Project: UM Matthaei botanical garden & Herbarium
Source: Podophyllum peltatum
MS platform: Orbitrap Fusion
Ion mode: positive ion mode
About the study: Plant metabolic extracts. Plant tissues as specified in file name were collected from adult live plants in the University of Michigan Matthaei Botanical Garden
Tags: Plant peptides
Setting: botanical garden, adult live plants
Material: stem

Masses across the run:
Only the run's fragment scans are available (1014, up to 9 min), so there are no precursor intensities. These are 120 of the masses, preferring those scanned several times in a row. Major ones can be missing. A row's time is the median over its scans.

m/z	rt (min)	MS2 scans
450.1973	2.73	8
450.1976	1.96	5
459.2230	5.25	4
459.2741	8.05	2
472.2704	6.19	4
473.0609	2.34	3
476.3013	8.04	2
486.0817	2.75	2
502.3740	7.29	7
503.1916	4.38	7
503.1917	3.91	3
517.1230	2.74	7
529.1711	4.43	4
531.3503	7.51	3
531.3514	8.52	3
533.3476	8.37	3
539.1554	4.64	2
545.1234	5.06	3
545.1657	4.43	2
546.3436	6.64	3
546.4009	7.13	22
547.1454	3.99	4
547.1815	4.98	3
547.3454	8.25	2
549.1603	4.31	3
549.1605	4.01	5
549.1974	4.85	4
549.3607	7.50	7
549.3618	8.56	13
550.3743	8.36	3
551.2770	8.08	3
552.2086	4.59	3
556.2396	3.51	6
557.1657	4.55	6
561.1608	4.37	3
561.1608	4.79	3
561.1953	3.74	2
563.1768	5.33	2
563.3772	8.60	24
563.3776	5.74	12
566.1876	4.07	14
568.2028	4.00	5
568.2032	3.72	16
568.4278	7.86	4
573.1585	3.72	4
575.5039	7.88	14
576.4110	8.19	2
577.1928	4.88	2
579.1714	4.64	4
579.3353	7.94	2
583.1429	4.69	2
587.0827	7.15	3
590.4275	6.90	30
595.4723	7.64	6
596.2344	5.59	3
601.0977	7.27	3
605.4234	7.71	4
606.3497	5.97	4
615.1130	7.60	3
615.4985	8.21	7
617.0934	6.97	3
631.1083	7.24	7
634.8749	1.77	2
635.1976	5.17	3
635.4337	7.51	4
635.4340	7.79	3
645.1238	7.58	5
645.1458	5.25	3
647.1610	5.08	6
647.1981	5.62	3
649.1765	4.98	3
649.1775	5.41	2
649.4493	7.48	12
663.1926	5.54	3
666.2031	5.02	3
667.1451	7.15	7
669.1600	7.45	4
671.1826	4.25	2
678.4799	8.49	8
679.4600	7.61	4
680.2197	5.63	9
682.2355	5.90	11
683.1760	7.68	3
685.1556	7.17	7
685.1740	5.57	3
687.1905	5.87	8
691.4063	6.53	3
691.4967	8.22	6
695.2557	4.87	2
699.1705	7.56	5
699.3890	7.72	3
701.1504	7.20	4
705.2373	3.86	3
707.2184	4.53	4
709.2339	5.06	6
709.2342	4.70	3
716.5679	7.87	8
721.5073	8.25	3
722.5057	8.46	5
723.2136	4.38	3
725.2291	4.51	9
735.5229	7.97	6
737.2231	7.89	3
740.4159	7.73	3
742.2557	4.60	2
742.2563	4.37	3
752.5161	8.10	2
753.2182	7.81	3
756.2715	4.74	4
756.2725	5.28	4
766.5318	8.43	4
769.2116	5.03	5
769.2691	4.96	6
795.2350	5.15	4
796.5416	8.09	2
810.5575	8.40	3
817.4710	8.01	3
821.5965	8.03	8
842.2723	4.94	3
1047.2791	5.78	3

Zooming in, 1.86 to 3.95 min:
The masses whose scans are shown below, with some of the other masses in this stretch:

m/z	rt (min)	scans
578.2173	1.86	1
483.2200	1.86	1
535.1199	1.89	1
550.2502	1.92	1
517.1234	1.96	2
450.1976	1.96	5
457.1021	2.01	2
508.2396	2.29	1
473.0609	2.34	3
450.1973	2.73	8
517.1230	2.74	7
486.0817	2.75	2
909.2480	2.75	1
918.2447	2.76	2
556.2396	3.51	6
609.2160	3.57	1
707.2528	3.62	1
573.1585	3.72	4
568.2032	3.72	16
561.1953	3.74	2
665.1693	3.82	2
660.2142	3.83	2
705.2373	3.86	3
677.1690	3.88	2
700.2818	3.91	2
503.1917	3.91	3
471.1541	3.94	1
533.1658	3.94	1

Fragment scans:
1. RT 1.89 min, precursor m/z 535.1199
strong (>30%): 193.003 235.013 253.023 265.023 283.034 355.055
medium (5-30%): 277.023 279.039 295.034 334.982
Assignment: Formula: undetermined. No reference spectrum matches.

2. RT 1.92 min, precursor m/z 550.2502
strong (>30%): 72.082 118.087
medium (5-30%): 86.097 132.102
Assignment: Small ions: 132.102 C6H14NO2+, 118.087 C5H12NO2+, 86.097 C5H12N+, 72.082 C4H10N+. Ranked ion formulas (unconfirmed): C24H40NO13+, score 0.90. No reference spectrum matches.

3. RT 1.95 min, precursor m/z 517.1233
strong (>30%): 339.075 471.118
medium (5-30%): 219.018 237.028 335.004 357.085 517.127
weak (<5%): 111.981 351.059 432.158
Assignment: Losses from the precursor: CH2O2 to 471.118. Ranked ion formulas (unconfirmed): C25H22N2NaO9+, score 0.09. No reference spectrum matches.

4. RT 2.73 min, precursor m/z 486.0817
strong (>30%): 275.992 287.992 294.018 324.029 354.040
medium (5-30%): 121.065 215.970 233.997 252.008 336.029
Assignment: Losses from the precursor: C5H8O4 to 354.040, C6H10O5 to 324.029. Ranked ion formulas (unconfirmed): C18H20N3O11S+, score 0.55. Top candidate: [M+H]+ of C18H19N3O11S. Under C18H20N3O11S+: peaks explained: 354.040 C13H12N3O7S+, 336.029 C13H10N3O6S+, 324.029 C12H10N3O6S+, 294.018 C11H8N3O5S+, 287.992 C8H6N3O7S+, 275.992 C7H6N3O7S+, 252.008 C9H6N3O4S+, 121.065 C8H9O+. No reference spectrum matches.

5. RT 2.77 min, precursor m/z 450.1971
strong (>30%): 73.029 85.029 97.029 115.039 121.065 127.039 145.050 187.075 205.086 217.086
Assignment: Tentatively OCC1OC(OCCc2ccc(O)cc2)C(OC2OCC(O)C(O)C2O)C(O)C1O or a related isomer (C19H28O11, [M+NH4]+). Estimated probability 0.52. Class: Organooxygen compounds.
Ranked candidates for C19H28O11 [M+NH4]+: OCC1OC(OCCc2ccc(O)cc2)C(OC2OCC(O)C(O)C2O)C(O)C1O 0.22; OCCc1ccc(OC2OC(COC3OCC(O)C(O)C3O)C(O)C(O)C2O)cc1 0.09; Oc1ccc(CCOC2OC(COC3OCC(O)C(O)C3O)C(O)C(O)C2O)cc1 0.08; Darendoside A, OCC1OC(OCCc2ccc(O)cc2)C(OC2OCC(O)(CO)C2O)C(O)C1O 0.03; other 0.58
Peaks: 217.086 C13H13O3+; 205.086 C12H13O3+; 187.075 C12H11O2+; 145.050 C6H9O4+; 127.039 C6H7O3+; 121.065 C8H9O+; 115.039 C5H7O3+; 97.029 C5H5O2+; 85.029 C4H5O2+; 73.029 C3H5O2+

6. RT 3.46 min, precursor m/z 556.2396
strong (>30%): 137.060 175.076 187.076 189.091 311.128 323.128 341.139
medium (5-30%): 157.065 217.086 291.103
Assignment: [M+NH4]+ of C26H34O12; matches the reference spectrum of COc1cc(C(O)C2COC(c3ccc(OC4OC(CO)C(O)C(O)C4O)c(OC)c3)C2CO)ccc1O. Isomers are not excluded. Compound class: Lignans, neolignans and related compounds > Lignan glycosides.
Peaks: 291.103 C19H15O3+; 217.086 C13H13O3+; 189.091 C12H13O2+; 187.076 C12H11O2+; 175.076 C11H11O2+; 157.065 C11H9O+; 137.060 C8H9O2+

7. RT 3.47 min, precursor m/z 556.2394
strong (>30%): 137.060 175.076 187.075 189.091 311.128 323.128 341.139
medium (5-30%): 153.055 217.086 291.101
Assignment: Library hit: COc1cc(C(O)C2COC(c3ccc(OC4OC(CO)C(O)C(O)C4O)c(OC)c3)C2CO)ccc1O; C26H34O12; [M+NH4]+. Regioisomers cannot be ruled out by MS2. Belongs to Lignan glycosides.
Peaks: 291.101 C19H15O3+; 217.086 C13H13O3+; 189.091 C12H13O2+; 187.075 C12H11O2+; 175.076 C11H11O2+; 153.055 C8H9O3+; 137.060 C8H9O2+

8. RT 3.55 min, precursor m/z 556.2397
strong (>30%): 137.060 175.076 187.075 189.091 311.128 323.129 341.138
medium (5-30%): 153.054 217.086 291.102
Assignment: C26H34O12, [M+NH4]+, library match (level 2). SMILES COc1cc(C(O)C2COC(c3ccc(OC4OC(CO)C(O)C(O)C4O)c(OC)c3)C2CO)ccc1O A positional isomer or stereoisomer could give the same spectrum. (Lignans, neolignans and related compounds / Lignan glycosides).
Peaks: 291.102 C19H15O3+; 217.086 C13H13O3+; 189.091 C12H13O2+; 187.075 C12H11O2+; 175.076 C11H11O2+; 153.054 C8H9O3+; 137.060 C8H9O2+

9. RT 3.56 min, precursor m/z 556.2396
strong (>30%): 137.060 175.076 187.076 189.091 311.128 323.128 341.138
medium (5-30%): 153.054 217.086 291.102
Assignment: [M+NH4]+ of C26H34O12; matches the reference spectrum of COc1cc(C(O)C2COC(c3ccc(OC4OC(CO)C(O)C(O)C4O)c(OC)c3)C2CO)ccc1O. A positional isomer or stereoisomer could give the same spectrum. Belongs to Lignan glycosides.
Peaks: 291.102 C19H15O3+; 217.086 C13H13O3+; 189.091 C12H13O2+; 187.076 C12H11O2+; 175.076 C11H11O2+; 153.054 C8H9O3+; 137.060 C8H9O2+

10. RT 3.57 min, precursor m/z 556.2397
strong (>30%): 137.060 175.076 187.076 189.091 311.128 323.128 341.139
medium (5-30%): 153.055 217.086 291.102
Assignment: C26H34O12, [M+NH4]+, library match (level 2). SMILES COc1cc(C(O)C2COC(c3ccc(OC4OC(CO)C(O)C(O)C4O)c(OC)c3)C2CO)ccc1O Regioisomers cannot be ruled out by MS2. Compound class: Lignans, neolignans and related compounds > Lignan glycosides.
Peaks: 291.102 C19H15O3+; 217.086 C13H13O3+; 189.091 C12H13O2+; 187.076 C12H11O2+; 175.076 C11H11O2+; 153.055 C8H9O3+; 137.060 C8H9O2+

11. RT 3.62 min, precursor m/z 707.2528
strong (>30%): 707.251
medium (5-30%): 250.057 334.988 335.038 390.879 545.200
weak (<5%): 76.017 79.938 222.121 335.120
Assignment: Composition C32H44NaO16+; not identified further. Estimated probability 0.93.
Ranked candidates for C32H44O16 [M+Na]+: Clemastanin B, COc1cc(CC2COC(c3ccc(OC4OC(CO)C(O)C(O)C4O)c(OC)c3)C2CO)ccc1OC1OC(CO)C(O)C(O)C1O 0.08; COc1cc(CC2COC(c3ccc(OC4OC(COC5OC(CO)C(O)C(O)C5O)C(O)C(O)C4O)c(OC)c3)C2CO)ccc1O 0.04; other 0.88
Peaks: 707.251 precursor; 545.200 C26H34NaO11+; 335.120 C10H23O12+; 335.038 C13H12NaO9+; 334.988 C10H7O13+

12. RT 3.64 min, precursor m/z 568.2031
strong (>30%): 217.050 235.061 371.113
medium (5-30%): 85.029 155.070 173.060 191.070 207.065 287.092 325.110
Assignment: C26H34NO13+; most likely C26H30O13 as [M+NH4]+. No structure assigned. Estimated probability 0.99.
Peaks: 371.113 C20H19O7+; 287.092 C16H15O5+; 235.061 C12H11O5+; 217.050 C12H9O4+; 207.065 C11H11O4+; 191.070 C11H11O3+; 173.060 C11H9O2+; 155.070 C8H11O3+; 85.029 C4H5O2+

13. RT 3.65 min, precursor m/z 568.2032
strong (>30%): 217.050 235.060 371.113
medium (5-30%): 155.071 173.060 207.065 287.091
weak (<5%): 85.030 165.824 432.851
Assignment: C26H34NO13+; most likely C26H30O13 as [M+NH4]+. No structure assigned. Estimated probability 0.99.
Peaks: 371.113 C20H19O7+; 287.091 C16H15O5+; 235.060 C12H11O5+; 217.050 C12H9O4+; 207.065 C11H11O4+; 173.060 C11H9O2+; 155.071 C8H11O3+

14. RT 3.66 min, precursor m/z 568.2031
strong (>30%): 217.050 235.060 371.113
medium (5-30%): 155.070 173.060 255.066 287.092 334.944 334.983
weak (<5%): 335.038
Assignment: C26H34NO13+; most likely C26H30O13 as [M+NH4]+. No structure assigned. Estimated probability 0.98.
Peaks: 371.113 C20H19O7+; 287.092 C16H15O5+; 255.066 C15H11O4+; 235.060 C12H11O5+; 217.050 C12H9O4+; 173.060 C11H9O2+; 155.070 C8H11O3+

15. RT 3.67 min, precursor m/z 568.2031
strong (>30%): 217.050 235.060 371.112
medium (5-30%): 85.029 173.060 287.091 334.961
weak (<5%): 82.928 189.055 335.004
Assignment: C26H34NO13+; most likely C26H30O13 as [M+NH4]+. No structure assigned. Estimated probability 0.98.
Peaks: 371.112 C20H19O7+; 287.091 C16H15O5+; 235.060 C12H11O5+; 217.050 C12H9O4+; 173.060 C11H9O2+; 85.029 C4H5O2+

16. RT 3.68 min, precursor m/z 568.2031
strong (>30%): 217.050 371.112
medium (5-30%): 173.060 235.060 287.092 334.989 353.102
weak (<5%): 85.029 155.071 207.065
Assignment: C26H34NO13+; most likely C26H30O13 as [M+NH4]+. No structure assigned. Estimated probability 0.99.
Peaks: 371.112 C20H19O7+; 334.989 C10H7O13+; 287.092 C16H15O5+; 235.060 C12H11O5+; 217.050 C12H9O4+; 173.060 C11H9O2+; 85.029 C4H5O2+

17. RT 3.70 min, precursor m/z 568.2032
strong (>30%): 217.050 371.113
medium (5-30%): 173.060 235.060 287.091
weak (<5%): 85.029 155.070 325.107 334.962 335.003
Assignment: C26H34NO13+; most likely C26H30O13 as [M+NH4]+. No structure assigned. Estimated probability 0.99.
Peaks: 371.113 C20H19O7+; 287.091 C16H15O5+; 235.060 C12H11O5+; 217.050 C12H9O4+; 173.060 C11H9O2+

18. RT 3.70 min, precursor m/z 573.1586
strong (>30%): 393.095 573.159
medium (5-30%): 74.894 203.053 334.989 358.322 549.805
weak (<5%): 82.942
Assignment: Appears at about the same time as scan 12, and together they fit one molecule, C26H30O13, as [M+NH4]+ there and [M+Na]+ here. The ion is then C26H30NaO13+.
Peaks: 573.159 precursor; 393.095 C20H18NaO7+; 334.989 C10H7O13+; 203.053 C6H12NaO6+

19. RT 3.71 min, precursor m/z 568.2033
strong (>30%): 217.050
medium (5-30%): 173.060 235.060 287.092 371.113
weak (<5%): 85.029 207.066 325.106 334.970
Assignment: C26H34NO13+; most likely C26H30O13 as [M+NH4]+. No structure assigned. Estimated probability 0.99.
Peaks: 371.113 C20H19O7+; 287.092 C16H15O5+; 235.060 C12H11O5+; 217.050 C12H9O4+; 173.060 C11H9O2+

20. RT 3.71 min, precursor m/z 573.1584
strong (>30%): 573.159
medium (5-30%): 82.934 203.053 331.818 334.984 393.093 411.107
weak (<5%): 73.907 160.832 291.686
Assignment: Comes out with scan 12, and together they fit one molecule, C26H30O13, as [M+NH4]+ there and [M+Na]+ here. The ion is then C26H30NaO13+.
Peaks: 573.159 precursor; 393.093 C20H18NaO7+; 203.053 C6H12NaO6+

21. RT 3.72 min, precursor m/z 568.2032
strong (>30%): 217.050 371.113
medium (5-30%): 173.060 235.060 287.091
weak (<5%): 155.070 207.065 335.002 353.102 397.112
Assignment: C26H34NO13+; most likely C26H30O13 as [M+NH4]+. No structure assigned. Estimated probability 0.99.
Peaks: 371.113 C20H19O7+; 287.091 C16H15O5+; 235.060 C12H11O5+; 217.050 C12H9O4+; 173.060 C11H9O2+

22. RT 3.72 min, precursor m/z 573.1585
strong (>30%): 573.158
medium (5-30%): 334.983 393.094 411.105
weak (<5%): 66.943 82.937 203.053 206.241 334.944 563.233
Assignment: Appears at about the same time as scan 12, and the two masses fit one molecule, C26H30O13, as [M+NH4]+ there and [M+Na]+ here. The ion is then C26H30NaO13+.
Peaks: 573.158 precursor; 411.105 C20H20NaO8+; 393.094 C20H18NaO7+; 203.053 C6H12NaO6+

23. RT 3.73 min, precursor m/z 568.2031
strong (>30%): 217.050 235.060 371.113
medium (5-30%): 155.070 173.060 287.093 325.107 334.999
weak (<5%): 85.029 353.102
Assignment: C26H34NO13+; most likely C26H30O13 as [M+NH4]+. No structure assigned. Estimated probability 0.98.
Peaks: 371.113 C20H19O7+; 325.107 C19H17O5+; 287.093 C16H15O5+; 235.060 C12H11O5+; 217.050 C12H9O4+; 173.060 C11H9O2+; 155.070 C8H11O3+

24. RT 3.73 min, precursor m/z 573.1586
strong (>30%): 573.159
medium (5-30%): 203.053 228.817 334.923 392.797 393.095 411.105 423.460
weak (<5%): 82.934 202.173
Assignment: Comes out with scan 12, and the two masses fit one molecule, C26H30O13, as [M+NH4]+ there and [M+Na]+ here. The ion is then C26H30NaO13+.

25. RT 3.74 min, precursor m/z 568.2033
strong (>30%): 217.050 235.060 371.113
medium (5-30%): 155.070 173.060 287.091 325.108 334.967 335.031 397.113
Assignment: C26H34NO13+; most likely C26H30O13 as [M+NH4]+. No structure assigned. Estimated probability 0.98.
Peaks: 397.113 C18H21O10+; 371.113 C20H19O7+; 325.108 C19H17O5+; 287.091 C16H15O5+; 235.060 C12H11O5+; 217.050 C12H9O4+; 173.060 C11H9O2+; 155.070 C8H11O3+

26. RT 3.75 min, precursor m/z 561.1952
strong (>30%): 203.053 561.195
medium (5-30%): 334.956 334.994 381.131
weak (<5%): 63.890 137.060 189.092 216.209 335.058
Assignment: [M+Na]+ of C26H34O12; probably Tanegoside (Not validated), COc1cc(C2OCC(C(OC3OC(CO)C(O)C(O)C3O)c3ccc(O)c(OC)c3)C2CO)ccc1O or a near isomer. Estimated probability 0.82. Class: Lignan glycosides.
Ranked candidates for C26H34O12 [M+Na]+: Tanegoside (Not validated), COc1cc(C2OCC(C(OC3OC(CO)C(O)C(O)C3O)c3ccc(O)c(OC)c3)C2CO)ccc1O 0.17; other 0.83
Peaks: 561.195 precursor; 381.131 C20H22NaO6+; 335.058 C10H16NaO11+; 203.053 C6H12NaO6+; 189.092 C12H13O2+; 137.060 C8H9O2+

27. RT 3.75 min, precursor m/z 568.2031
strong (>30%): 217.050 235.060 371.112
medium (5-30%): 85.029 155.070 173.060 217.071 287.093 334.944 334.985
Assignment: C26H34NO13+; most likely C26H30O13 as [M+NH4]+. No structure assigned. Estimated probability 0.98.
Peaks: 371.112 C20H19O7+; 287.093 C16H15O5+; 235.060 C12H11O5+; 217.071 C9H13O6+; 217.050 C12H9O4+; 173.060 C11H9O2+; 155.070 C8H11O3+; 85.029 C4H5O2+

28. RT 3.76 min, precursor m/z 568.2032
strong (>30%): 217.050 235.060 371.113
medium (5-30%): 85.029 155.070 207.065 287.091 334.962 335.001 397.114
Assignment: C26H34NO13+; most likely C26H30O13 as [M+NH4]+. No structure assigned. Estimated probability 0.98.
Peaks: 397.114 C18H21O10+; 371.113 C20H19O7+; 287.091 C16H15O5+; 235.060 C12H11O5+; 217.050 C12H9O4+; 207.065 C11H11O4+; 155.070 C8H11O3+; 85.029 C4H5O2+

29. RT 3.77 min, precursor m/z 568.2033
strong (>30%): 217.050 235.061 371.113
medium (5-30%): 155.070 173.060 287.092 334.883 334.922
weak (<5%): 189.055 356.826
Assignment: C26H34NO13+; most likely C26H30O13 as [M+NH4]+. No structure assigned. Estimated probability 0.98.
Peaks: 371.113 C20H19O7+; 287.092 C16H15O5+; 235.061 C12H11O5+; 217.050 C12H9O4+; 189.055 C11H9O3+; 173.060 C11H9O2+; 155.070 C8H11O3+

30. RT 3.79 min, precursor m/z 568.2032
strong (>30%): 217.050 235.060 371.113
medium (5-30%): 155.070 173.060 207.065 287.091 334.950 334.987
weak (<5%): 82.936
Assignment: C26H34NO13+; most likely C26H30O13 as [M+NH4]+. No structure assigned. Estimated probability 0.99.
Peaks: 371.113 C20H19O7+; 334.987 C10H7O13+; 287.091 C16H15O5+; 235.060 C12H11O5+; 217.050 C12H9O4+; 207.065 C11H11O4+; 173.060 C11H9O2+; 155.070 C8H11O3+

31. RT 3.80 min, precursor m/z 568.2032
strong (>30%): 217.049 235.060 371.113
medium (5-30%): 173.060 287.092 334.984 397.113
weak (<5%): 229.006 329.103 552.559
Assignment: C26H34NO13+; most likely C26H30O13 as [M+NH4]+. No structure assigned. Estimated probability 0.99.
Peaks: 397.113 C18H21O10+; 371.113 C20H19O7+; 329.103 C18H17O6+; 287.092 C16H15O5+; 235.060 C12H11O5+; 217.049 C12H9O4+; 173.060 C11H9O2+

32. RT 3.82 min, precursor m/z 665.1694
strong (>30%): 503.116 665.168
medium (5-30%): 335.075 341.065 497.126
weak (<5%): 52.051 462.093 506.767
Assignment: C28H34NaO17+; most likely C28H34O17 as [M+Na]+. No structure assigned. Estimated probability 0.71.
Peaks: 665.168 precursor; 503.116 C22H24NaO12+; 497.126 C20H26NaO13+; 341.065 C18H13O7+; 335.075 C14H16NaO8+

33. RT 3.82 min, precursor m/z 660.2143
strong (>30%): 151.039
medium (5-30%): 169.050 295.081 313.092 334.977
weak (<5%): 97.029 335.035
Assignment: Appears at about the same time as scan 32, and together they fit one molecule, C28H34O17, as [M+Na]+ there and [M+NH4]+ here. That would make the ion C28H38NO17+.
Ranked candidates for C28H34O17 [M+NH4]+: Brartemicin, Cc1cc(O)cc(O)c1C(=O)OCC1OC(OC2OC(COC(=O)c3c(C)cc(O)cc3O)C(O)C(O)C2O)C(O)C(O)C1O 0.24; COc1cc(C(=O)OCC2OC(OC3OC(COC(=O)c4ccc(O)c(OC)c4)C(O)C(O)C3O)C(O)C(O)C2O)ccc1O (in silico) 0.09; COc1ccc(C(=O)OCC2OC(OC3OC(COC(=O)c4ccc(OC)cc4O)C(O)C(O)C3O)C(O)C(O)C2O)c(O)c1 0.05; other 0.62
Peaks: 313.092 C14H17O8+; 295.081 C14H15O7+; 169.050 C8H9O4+; 151.039 C8H7O3+

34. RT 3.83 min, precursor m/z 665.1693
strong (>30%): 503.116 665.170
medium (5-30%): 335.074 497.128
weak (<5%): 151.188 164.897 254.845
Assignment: C28H34NaO17+; most likely C28H34O17 as [M+Na]+. No structure assigned. Estimated probability 0.71.
Peaks: 665.170 precursor; 503.116 C22H24NaO12+; 335.074 C14H16NaO8+

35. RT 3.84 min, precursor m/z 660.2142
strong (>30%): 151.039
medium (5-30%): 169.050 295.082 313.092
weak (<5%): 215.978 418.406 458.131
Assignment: Comes out with scan 32, and together they fit one molecule, C28H34O17, as [M+Na]+ there and [M+NH4]+ here. So this ion is probably C28H38NO17+.
Ranked candidates for C28H34O17 [M+NH4]+: Brartemicin, Cc1cc(O)cc(O)c1C(=O)OCC1OC(OC2OC(COC(=O)c3c(C)cc(O)cc3O)C(O)C(O)C2O)C(O)C(O)C1O 0.24; COc1cc(C(=O)OCC2OC(OC3OC(COC(=O)c4ccc(O)c(OC)c4)C(O)C(O)C3O)C(O)C(O)C2O)ccc1O (in silico) 0.09; COc1ccc(C(=O)OCC2OC(OC3OC(COC(=O)c4ccc(OC)cc4O)C(O)C(O)C3O)C(O)C(O)C2O)c(O)c1 0.05; other 0.62
Peaks: 313.092 C14H17O8+; 295.082 C14H15O7+; 169.050 C8H9O4+; 151.039 C8H7O3+

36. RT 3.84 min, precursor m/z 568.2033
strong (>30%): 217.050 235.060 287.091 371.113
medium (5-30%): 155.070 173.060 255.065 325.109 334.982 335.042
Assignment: C26H34NO13+; most likely C26H30O13 as [M+NH4]+. No structure assigned. Estimated probability 0.98.
Peaks: 371.113 C20H19O7+; 335.042 C15H11O9+; 325.109 C19H17O5+; 287.091 C16H15O5+; 255.065 C15H11O4+; 235.060 C12H11O5+; 217.050 C12H9O4+; 173.060 C11H9O2+; 155.070 C8H11O3+

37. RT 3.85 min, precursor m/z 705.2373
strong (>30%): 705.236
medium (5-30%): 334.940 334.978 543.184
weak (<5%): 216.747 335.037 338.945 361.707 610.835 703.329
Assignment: Ion formula probably C32H42NaO16+. Estimated probability 0.83.
Ranked candidates for C32H42O16 [M+Na]+: COc1cc(CC2COC(=O)C2Cc2ccc(OC3OC(CO)C(O)C(O)C3O)c(OC)c2)ccc1OC1OC(CO)C(O)C(O)C1O 0.17; other 0.83
Peaks: 705.236 precursor; 543.184 C26H32NaO11+; 335.037 C13H12NaO9+

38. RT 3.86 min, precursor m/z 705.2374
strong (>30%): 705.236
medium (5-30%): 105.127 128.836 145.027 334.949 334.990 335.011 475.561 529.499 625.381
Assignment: Ion formula probably C32H42NaO16+.

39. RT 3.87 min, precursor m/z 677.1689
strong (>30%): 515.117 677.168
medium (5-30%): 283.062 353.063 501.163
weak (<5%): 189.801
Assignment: C29H34NaO17+; most likely C29H34O17 as [M+Na]+. No structure assigned. Estimated probability 0.79.
Ranked candidates for C29H34O17 [M+Na]+: COc1cc(O)c2c(=O)c(OC3OC(CO)C(O)C(O)C3O)c(-c3ccc(OC4OC(CO)C(O)C(O)C4O)c(OC)c3)oc2c1 0.28; other 0.72
Peaks: 677.168 precursor; 515.117 C23H24NaO12+; 501.163 C22H29O13+; 353.063 C17H14NaO7+; 283.062 C16H11O5+

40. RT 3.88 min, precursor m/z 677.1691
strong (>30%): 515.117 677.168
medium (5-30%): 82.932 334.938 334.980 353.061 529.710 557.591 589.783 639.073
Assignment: Composition C29H34NaO17+; not identified further. Estimated probability 0.99.
Peaks: 677.168 precursor; 515.117 C23H24NaO12+

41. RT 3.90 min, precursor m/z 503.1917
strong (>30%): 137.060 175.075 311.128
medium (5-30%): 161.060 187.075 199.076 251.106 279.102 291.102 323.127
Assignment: Composition C26H31O10+; not identified further. Estimated probability 1.00.
Peaks: 323.127 C20H19O4+; 311.128 C19H19O4+; 291.102 C19H15O3+; 279.102 C18H15O3+; 251.106 C17H15O2+; 199.076 C13H11O2+; 187.075 C12H11O2+; 175.075 C11H11O2+; 161.060 C10H9O2+; 137.060 C8H9O2+

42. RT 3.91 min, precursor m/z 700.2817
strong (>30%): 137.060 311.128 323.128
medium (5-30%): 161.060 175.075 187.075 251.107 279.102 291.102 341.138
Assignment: Tentatively COc1cc(C2Oc3c(OC)cc(C=CCOC4OC(CO)C(O)C(O)C4O)cc3C2CO)ccc1OC1OC(CO)C(O)C(O)C1O or a related isomer (C32H42O16, [M+NH4]+). Estimated probability 0.53. Class: 2-arylbenzofuran flavonoids.
Peaks: 341.138 C20H21O5+; 323.128 C20H19O4+; 311.128 C19H19O4+; 291.102 C19H15O3+; 279.102 C18H15O3+; 251.107 C17H15O2+; 187.075 C12H11O2+; 175.075 C11H11O2+; 161.060 C10H9O2+; 137.060 C8H9O2+

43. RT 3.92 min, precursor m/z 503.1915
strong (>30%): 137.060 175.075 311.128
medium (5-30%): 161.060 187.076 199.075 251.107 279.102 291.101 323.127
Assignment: Composition C26H31O10+; not identified further. Estimated probability 1.00.
Peaks: 323.127 C20H19O4+; 311.128 C19H19O4+; 291.101 C19H15O3+; 279.102 C18H15O3+; 251.107 C17H15O2+; 199.075 C13H11O2+; 187.076 C12H11O2+; 175.075 C11H11O2+; 161.060 C10H9O2+; 137.060 C8H9O2+

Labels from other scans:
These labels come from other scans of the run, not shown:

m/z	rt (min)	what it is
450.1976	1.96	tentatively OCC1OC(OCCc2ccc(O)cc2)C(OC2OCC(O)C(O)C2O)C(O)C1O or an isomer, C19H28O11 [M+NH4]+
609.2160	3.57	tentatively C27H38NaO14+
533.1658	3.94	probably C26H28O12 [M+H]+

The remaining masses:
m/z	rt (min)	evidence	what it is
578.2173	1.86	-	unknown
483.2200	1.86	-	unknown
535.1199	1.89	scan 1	unknown
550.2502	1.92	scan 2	unknown
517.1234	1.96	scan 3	unknown
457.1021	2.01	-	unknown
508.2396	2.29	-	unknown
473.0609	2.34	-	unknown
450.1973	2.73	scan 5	tentatively OCC1OC(OCCc2ccc(O)cc2)C(OC2OCC(O)C(O)C2O)C(O)C1O or an isomer, C19H28O11 [M+NH4]+
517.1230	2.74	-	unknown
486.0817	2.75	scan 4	unknown
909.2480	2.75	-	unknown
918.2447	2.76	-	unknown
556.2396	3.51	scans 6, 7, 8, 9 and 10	putatively COc1cc(C(O)C2COC(c3ccc(OC4OC(CO)C(O)C(O)C4O)c(OC)c3)C2CO)ccc1O or an isomer, C26H34O12 [M+NH4]+
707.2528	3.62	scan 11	C32H44NaO16+
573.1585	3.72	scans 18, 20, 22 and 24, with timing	probably [M+Na]+ of the molecule that gives 568.2032 (C26H30O13)
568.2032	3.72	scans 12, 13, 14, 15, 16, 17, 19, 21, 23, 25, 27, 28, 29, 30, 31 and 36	probably C26H30O13 [M+NH4]+
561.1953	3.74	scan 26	likely Tanegoside (Not validated) or an isomer, C26H34O12 [M+Na]+
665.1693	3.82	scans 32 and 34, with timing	probably [M+Na]+ of the molecule that gives 660.2142 (C28H34O17)
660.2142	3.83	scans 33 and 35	probably C28H34O17 [M+NH4]+
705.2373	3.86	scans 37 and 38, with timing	probably [M+Na]+ of the molecule that gives 700.2818 (C32H42O16)
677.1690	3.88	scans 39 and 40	probably C29H34O17 [M+Na]+
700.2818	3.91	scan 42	tentatively COc1cc(C2Oc3c(OC)cc(C=CCOC4OC(CO)C(O)C(O)C4O)cc3C2CO)ccc1OC1OC(CO)C(O)C(O)C1O or an isomer, C32H42O16 [M+NH4]+
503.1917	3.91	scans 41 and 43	C26H31O10+
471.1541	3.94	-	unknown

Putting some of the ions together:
- At 3.72 min, 2 masses probably come from one molecule, C26H30O13: 568.2032 [M+NH4]+ and 573.1585 [M+Na]+.
- At 3.83 min, 2 masses probably come from one molecule, C28H34O17: 660.2142 [M+NH4]+ and 665.1693 [M+Na]+.
- At 3.91 min, 2 masses probably come from one molecule, tentatively COc1cc(C2Oc3c(OC)cc(C=CCOC4OC(CO)C(O)C(O)C4O)cc3C2CO)ccc1OC1OC(CO)C(O)C(O)C1O or an isomer (C32H42O16): 700.2818 [M+NH4]+ and 705.2373 [M+Na]+.